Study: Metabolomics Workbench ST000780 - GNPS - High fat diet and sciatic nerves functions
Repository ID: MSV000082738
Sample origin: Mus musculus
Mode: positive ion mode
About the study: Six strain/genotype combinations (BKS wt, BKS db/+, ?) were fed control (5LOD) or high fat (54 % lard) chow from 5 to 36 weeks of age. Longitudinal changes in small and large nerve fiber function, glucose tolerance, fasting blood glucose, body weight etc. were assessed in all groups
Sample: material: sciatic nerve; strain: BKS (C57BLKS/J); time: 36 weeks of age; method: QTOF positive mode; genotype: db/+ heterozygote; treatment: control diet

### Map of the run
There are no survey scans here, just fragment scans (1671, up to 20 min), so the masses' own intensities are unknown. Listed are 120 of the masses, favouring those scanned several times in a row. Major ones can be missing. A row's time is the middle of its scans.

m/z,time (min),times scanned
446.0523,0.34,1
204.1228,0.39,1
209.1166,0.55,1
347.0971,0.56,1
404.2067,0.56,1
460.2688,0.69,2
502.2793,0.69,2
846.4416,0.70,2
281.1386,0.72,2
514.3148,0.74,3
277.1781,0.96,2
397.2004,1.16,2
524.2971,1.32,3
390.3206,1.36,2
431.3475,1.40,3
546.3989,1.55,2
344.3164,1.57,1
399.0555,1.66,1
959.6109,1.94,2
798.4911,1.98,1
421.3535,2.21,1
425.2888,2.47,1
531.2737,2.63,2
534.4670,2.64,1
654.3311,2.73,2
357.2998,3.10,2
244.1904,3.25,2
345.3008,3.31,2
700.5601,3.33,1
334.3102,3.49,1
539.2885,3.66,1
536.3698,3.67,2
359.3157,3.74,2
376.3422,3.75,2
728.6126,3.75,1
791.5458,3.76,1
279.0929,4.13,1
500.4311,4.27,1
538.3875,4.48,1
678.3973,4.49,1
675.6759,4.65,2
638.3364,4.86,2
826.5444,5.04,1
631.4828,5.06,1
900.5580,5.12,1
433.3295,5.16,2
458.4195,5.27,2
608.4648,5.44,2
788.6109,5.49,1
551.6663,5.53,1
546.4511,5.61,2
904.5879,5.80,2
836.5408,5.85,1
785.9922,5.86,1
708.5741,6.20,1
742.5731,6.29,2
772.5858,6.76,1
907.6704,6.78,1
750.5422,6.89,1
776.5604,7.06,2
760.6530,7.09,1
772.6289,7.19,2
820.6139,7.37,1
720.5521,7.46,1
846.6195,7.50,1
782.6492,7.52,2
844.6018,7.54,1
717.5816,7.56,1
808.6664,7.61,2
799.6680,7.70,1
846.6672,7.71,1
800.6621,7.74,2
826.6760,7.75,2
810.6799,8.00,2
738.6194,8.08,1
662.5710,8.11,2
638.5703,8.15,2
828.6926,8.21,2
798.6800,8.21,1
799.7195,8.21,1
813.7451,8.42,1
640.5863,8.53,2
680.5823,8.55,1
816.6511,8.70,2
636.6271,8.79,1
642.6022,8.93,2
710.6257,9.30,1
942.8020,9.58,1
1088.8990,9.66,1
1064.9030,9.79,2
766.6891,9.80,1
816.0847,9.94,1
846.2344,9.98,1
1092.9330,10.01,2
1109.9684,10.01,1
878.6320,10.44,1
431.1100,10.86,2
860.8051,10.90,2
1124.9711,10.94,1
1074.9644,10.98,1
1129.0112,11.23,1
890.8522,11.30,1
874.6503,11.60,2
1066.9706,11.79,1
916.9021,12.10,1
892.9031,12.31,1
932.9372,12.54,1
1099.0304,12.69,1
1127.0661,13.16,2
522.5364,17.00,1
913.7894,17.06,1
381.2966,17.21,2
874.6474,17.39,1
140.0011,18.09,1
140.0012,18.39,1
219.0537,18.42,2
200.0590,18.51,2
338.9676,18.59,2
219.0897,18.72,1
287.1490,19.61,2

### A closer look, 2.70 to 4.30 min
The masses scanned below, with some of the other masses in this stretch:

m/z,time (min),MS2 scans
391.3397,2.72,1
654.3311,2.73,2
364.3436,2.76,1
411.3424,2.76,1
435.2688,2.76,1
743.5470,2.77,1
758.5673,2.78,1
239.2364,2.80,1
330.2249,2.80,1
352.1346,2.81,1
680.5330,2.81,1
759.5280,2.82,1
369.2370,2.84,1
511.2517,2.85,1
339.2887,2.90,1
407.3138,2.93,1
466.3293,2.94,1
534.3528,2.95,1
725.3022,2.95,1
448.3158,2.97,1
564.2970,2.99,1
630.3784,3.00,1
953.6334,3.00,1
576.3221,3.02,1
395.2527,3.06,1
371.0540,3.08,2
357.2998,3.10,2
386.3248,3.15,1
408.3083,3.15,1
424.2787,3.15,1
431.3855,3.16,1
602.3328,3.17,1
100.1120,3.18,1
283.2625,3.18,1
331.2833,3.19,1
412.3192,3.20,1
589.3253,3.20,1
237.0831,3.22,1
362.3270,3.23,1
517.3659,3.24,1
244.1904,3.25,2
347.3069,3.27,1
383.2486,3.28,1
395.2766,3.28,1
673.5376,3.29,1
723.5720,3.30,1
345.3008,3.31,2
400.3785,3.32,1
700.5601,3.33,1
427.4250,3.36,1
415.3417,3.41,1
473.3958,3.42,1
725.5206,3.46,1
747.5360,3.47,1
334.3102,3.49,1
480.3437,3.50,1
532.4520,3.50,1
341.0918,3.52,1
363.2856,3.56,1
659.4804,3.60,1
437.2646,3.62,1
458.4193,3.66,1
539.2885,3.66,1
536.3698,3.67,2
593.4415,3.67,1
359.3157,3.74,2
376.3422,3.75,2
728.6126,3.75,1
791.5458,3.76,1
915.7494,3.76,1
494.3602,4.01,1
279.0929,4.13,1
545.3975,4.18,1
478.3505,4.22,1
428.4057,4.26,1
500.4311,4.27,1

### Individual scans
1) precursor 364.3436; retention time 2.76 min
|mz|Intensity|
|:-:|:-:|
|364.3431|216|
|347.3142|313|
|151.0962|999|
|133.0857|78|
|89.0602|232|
[M+NH4]+ of C20H42O4; probably 2-[2-(2-tetradecoxyethoxy)ethoxy]ethanol, CCCCCCCCCCCCCCOCCOCCOCCO or a near isomer. (p = 0.72).
Peaks:
- 151.0962 C6H15O4+
- 347.3142 C20H43O4+
- 364.3431 C20H46NO4+ (precursor)

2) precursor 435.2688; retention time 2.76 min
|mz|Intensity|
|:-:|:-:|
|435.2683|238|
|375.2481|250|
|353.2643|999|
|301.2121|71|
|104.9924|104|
Precursor loses C2H4O2 to 375.2481. Formula candidates: C20H39N2O8+, score 0.31.

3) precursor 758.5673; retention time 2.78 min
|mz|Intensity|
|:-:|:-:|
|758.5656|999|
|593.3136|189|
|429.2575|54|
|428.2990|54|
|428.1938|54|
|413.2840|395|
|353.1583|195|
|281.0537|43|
Best ion formula, uncertain: C42H81NO8P+.

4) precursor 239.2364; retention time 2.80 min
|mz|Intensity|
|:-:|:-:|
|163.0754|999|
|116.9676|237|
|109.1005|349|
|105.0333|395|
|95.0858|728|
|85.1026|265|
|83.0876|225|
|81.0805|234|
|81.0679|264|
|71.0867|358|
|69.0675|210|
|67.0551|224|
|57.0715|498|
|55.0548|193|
C16H31O+; most likely C16H30O as [M+H]+. No structure assigned.

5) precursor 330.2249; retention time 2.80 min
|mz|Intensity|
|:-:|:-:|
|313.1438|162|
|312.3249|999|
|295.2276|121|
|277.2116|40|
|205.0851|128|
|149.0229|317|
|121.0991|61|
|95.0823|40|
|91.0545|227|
Best ion formula, uncertain: C17H32NO5+. This spectrum alone may not be enough to confirm it.

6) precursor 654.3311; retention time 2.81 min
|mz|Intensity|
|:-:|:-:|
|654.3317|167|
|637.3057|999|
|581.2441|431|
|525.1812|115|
Best ion formula, uncertain: C33H54NO8P2+. (p = 0.51).
Candidates for C33H50O8P2 [M+NH4]+, with the chance of each:
- CC(C)(C)c1ccc(OP2(=O)OCC3(CO2)COP(=O)(Oc2ccc(C(C)(C)C)cc2C(C)(C)C)OC3)c(C(C)(C)C)c1: 0.38
- none of these: 0.62
Peaks:
- 525.1812 C25H35O8P2+
- 581.2441 C29H43O8P2+
- 637.3057 C33H51O8P2+
- 654.3317 C33H54NO8P2+ (precursor)

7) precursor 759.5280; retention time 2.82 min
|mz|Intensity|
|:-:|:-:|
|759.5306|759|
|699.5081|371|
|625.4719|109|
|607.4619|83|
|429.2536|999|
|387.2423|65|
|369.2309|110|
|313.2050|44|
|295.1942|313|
Precursor loses C2H4O2 to 699.5081. Formula candidates: C40H76N2O9P+, score 0.10.

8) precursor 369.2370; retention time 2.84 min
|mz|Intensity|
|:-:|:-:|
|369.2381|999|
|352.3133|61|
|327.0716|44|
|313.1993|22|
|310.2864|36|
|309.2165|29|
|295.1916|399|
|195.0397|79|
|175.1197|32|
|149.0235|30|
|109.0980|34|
Formula candidates: C19H33N2O5+, score 0.15.

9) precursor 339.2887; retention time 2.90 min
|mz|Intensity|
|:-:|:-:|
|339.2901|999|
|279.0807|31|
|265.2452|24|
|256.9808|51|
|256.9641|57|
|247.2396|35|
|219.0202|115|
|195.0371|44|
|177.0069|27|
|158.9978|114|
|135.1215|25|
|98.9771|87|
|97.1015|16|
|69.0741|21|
Fragments with one fitting formula: 97.1015 C7H13+.

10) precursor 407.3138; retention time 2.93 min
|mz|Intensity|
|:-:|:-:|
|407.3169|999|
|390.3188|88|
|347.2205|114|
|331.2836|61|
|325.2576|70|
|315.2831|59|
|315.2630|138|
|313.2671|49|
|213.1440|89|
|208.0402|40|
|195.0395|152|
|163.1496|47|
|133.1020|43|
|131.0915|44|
Fragments with one fitting formula: 163.1496 C12H19+, 133.1020 C10H13+.

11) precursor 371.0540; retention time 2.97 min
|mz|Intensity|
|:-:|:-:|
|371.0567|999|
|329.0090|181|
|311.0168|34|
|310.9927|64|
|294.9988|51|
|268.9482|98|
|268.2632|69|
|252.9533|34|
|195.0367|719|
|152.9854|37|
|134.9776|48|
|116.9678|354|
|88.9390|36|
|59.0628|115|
Likely metal adduct ion. (p = 0.78)

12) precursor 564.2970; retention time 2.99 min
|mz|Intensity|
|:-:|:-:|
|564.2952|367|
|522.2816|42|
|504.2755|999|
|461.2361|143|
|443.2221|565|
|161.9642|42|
Precursor loses C2H4O2 to 504.2755. Formula candidates: C28H47NNaO7S+, score 0.28.

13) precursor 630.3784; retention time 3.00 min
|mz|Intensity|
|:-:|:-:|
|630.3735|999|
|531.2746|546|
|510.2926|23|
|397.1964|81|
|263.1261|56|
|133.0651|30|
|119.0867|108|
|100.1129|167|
Fragments with one fitting formula: 119.0867 C9H11+, 100.1129 C6H14N+.

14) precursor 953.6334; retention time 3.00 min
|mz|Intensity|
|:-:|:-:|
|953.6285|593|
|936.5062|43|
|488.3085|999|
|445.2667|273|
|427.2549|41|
Probably LPE O-18:1, C23H48NO6P, as [2M+Na]+. Another ion of the same compound would help confirm this. (p = 0.89)

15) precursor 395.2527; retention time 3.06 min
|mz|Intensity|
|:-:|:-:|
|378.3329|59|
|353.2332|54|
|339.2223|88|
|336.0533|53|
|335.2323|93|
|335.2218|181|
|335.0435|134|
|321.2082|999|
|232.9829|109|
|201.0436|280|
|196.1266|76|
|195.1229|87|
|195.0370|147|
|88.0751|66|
Fragments with one fitting formula: 88.0751 C4H10NO+. Formula candidates: C21H35N2O5+, score 0.12.

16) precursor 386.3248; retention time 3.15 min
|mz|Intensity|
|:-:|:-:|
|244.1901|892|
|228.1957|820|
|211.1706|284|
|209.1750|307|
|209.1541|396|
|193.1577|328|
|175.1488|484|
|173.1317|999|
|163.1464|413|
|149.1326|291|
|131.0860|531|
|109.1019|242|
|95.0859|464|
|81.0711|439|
Best ion formula, uncertain: C22H44NO4+. This scan alone may not settle the call. (p = 0.76).
Peaks:
- 81.0711 C6H9+
- 95.0859 C7H11+
- 109.1019 C8H13+
- 131.0860 C10H11+
- 149.1326 C11H17+
- 173.1317 C13H17+
- 175.1488 C13H19+
- 209.1541 C13H21O2+
- 211.1706 C13H23O2+
- 228.1957 C13H26NO2+
- 244.1901 C13H26NO3+

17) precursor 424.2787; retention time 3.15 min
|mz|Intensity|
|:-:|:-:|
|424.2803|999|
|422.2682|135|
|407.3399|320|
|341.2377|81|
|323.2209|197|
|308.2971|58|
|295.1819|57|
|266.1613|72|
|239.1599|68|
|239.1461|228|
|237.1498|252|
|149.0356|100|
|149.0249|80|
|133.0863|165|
Unassigned.

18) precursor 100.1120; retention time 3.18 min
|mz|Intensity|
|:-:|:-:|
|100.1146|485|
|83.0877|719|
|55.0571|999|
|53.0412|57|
Best ion formula, uncertain: C6H14N+. This scan alone may not settle the call.

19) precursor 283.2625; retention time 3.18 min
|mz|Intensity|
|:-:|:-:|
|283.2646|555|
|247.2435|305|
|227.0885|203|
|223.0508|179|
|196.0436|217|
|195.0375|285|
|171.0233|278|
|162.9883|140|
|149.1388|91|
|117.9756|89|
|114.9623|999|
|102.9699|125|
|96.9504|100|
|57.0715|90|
The ion is C18H35O2+. Much of the strong signal is not assigned to this ion.

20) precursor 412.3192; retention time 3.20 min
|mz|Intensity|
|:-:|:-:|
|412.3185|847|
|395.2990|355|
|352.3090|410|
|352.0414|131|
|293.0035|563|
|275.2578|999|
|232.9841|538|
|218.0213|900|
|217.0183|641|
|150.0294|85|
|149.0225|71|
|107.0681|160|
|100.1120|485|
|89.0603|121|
Fragments with one fitting formula: 100.1120 C6H14N+, 89.0603 C4H9O2+.

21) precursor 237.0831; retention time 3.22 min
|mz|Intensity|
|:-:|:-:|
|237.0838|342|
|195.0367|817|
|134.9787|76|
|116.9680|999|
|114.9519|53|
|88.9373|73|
Likely inorganic or metal-containing ion. (p = 0.93)

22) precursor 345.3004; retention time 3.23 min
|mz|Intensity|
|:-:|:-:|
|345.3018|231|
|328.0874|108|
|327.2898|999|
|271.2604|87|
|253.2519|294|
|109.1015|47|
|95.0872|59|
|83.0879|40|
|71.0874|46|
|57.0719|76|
Tentatively the lipid MG 17:0 (C20H40O4, [M+H]+). (p = 0.62).
Peaks:
- 109.1015 C8H13+
- 253.2519 C17H33O+
- 327.2898 C20H39O3+
- 345.3018 C20H41O4+ (precursor)

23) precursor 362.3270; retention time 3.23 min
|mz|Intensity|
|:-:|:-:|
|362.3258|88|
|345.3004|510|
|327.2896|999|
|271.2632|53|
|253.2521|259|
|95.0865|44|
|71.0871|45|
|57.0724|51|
Elutes with scan 22, and the two masses fit one molecule, C20H40O4, as [M+H]+ there and [M+NH4]+ here. Probably MG 17:0, C20H40O4, as [M+NH4]+. (p = 0.83).
Peaks:
- 95.0865 C7H11+
- 253.2521 C17H33O+
- 271.2632 C17H35O2+
- 327.2896 C20H39O3+
- 345.3004 C20H41O4+
- 362.3258 C20H44NO4+ (precursor)

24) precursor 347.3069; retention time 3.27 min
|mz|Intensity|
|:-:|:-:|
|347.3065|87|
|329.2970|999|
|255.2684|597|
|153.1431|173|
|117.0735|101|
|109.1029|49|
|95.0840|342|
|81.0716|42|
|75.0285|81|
Best ion formula, uncertain: C20H41O4+. What was isolated is the M+2 isotope of that ion.

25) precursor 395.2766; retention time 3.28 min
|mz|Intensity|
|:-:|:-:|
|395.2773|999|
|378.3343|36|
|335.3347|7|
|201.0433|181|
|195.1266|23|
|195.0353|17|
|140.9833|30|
The ion is C21H40NaO5+. Another ion of the same compound would help confirm this.

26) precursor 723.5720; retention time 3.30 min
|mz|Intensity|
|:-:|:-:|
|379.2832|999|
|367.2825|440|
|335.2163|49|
Formula candidates: C38H79N2O10+, score 0.13.

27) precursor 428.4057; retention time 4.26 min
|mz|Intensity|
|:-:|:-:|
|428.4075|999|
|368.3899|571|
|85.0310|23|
The ion is C26H54NO3+. (p = 0.96).
Peaks:
- 368.3899 C24H50NO+
- 428.4075 C26H54NO3+ (precursor)

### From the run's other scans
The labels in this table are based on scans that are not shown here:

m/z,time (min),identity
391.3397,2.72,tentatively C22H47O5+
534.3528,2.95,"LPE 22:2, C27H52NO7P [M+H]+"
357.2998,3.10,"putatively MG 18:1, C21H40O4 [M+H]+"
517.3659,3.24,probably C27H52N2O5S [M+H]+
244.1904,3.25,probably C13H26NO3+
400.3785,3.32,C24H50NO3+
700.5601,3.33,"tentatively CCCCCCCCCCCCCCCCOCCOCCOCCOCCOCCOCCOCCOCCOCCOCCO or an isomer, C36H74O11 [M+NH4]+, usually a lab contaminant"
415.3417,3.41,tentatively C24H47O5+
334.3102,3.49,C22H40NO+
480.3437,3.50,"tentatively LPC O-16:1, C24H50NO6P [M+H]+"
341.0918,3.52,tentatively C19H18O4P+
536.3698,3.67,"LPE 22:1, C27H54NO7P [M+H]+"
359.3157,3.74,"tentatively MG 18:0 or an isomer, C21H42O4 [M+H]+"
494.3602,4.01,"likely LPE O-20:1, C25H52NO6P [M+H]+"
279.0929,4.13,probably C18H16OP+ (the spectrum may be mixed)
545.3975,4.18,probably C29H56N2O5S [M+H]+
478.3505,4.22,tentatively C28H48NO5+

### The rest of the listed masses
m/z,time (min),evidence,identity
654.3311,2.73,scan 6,tentatively C33H54NO8P2+
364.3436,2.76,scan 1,"likely 2-[2-(2-tetradecoxyethoxy)ethoxy]ethanol or an isomer, C20H42O4 [M+NH4]+, usually a lab contaminant"
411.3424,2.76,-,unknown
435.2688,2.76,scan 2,unknown
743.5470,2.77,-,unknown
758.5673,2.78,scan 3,tentatively C42H81NO8P+
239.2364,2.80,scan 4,probably C16H30O [M+H]+
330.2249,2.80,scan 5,tentatively C17H32NO5+
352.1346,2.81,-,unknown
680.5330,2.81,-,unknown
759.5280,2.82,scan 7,unknown
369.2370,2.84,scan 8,unknown
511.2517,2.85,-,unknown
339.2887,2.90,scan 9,unknown
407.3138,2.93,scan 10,unknown
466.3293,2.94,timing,probably [M+H]+ of the molecule that gives 953.6334 (likely LPE O-18:1)
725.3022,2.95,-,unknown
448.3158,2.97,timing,probably [M+H-H2O]+ of the molecule that gives 953.6334 (likely LPE O-18:1)
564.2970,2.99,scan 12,unknown
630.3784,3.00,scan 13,unknown
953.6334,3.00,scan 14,"likely LPE O-18:1, C23H48NO6P [2M+Na]+"
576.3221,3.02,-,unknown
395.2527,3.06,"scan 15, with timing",probably [M+K]+ of the molecule that gives 357.2998 (putatively MG 18:1)
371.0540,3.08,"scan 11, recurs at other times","probably a metal adduct ion (perhaps background, or a peak's tail)"
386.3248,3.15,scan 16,tentatively C22H44NO4+
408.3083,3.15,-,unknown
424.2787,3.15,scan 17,unknown
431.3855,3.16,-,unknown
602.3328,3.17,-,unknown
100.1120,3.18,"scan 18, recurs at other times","tentatively C6H14N+ (perhaps background, or a peak's tail)"
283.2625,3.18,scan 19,probably C18H35O2+ (the spectrum may be mixed)
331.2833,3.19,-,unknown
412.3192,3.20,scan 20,unknown
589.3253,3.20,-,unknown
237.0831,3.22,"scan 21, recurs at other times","probably an inorganic or metal-containing ion (perhaps background, or a peak's tail)"
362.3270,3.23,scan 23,"likely MG 17:0, C20H40O4 [M+NH4]+"
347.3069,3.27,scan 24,perhaps an isotope peak of C20H41O4+
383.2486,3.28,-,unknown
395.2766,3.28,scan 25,probably C21H40NaO5+
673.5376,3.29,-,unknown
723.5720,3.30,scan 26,unknown
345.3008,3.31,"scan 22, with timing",probably [M+H]+ of the molecule that gives 362.3270 (likely MG 17:0)
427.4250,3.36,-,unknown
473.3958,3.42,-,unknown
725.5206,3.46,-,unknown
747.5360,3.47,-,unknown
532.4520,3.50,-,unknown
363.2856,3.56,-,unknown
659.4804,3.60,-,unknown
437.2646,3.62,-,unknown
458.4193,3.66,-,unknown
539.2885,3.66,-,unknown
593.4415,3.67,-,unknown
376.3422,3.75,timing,probably [M+NH4]+ of the molecule that gives 359.3157 (tentatively MG 18:0 or an isomer)
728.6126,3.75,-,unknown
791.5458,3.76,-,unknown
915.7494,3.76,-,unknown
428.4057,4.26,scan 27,C26H54NO3+
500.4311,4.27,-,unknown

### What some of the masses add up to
- At 3.00 min, 3 masses probably come from one molecule, likely LPE O-18:1 (C23H48NO6P): 953.6334 [2M+Na]+, 466.3293 [M+H]+ and 448.3158 [M+H-H2O]+.
- At 3.10 min, 2 masses probably come from one molecule, putatively MG 18:1 (C21H40O4): 357.2998 [M+H]+ and 395.2527 [M+K]+.
- At 3.23 min, 2 masses probably come from one molecule, likely MG 17:0 (C20H40O4): 362.3270 [M+NH4]+ and 345.3008 [M+H]+.
- At 3.74 min, 2 masses probably come from one molecule, tentatively MG 18:0 or an isomer (C21H42O4): 359.3157 [M+H]+ and 376.3422 [M+NH4]+.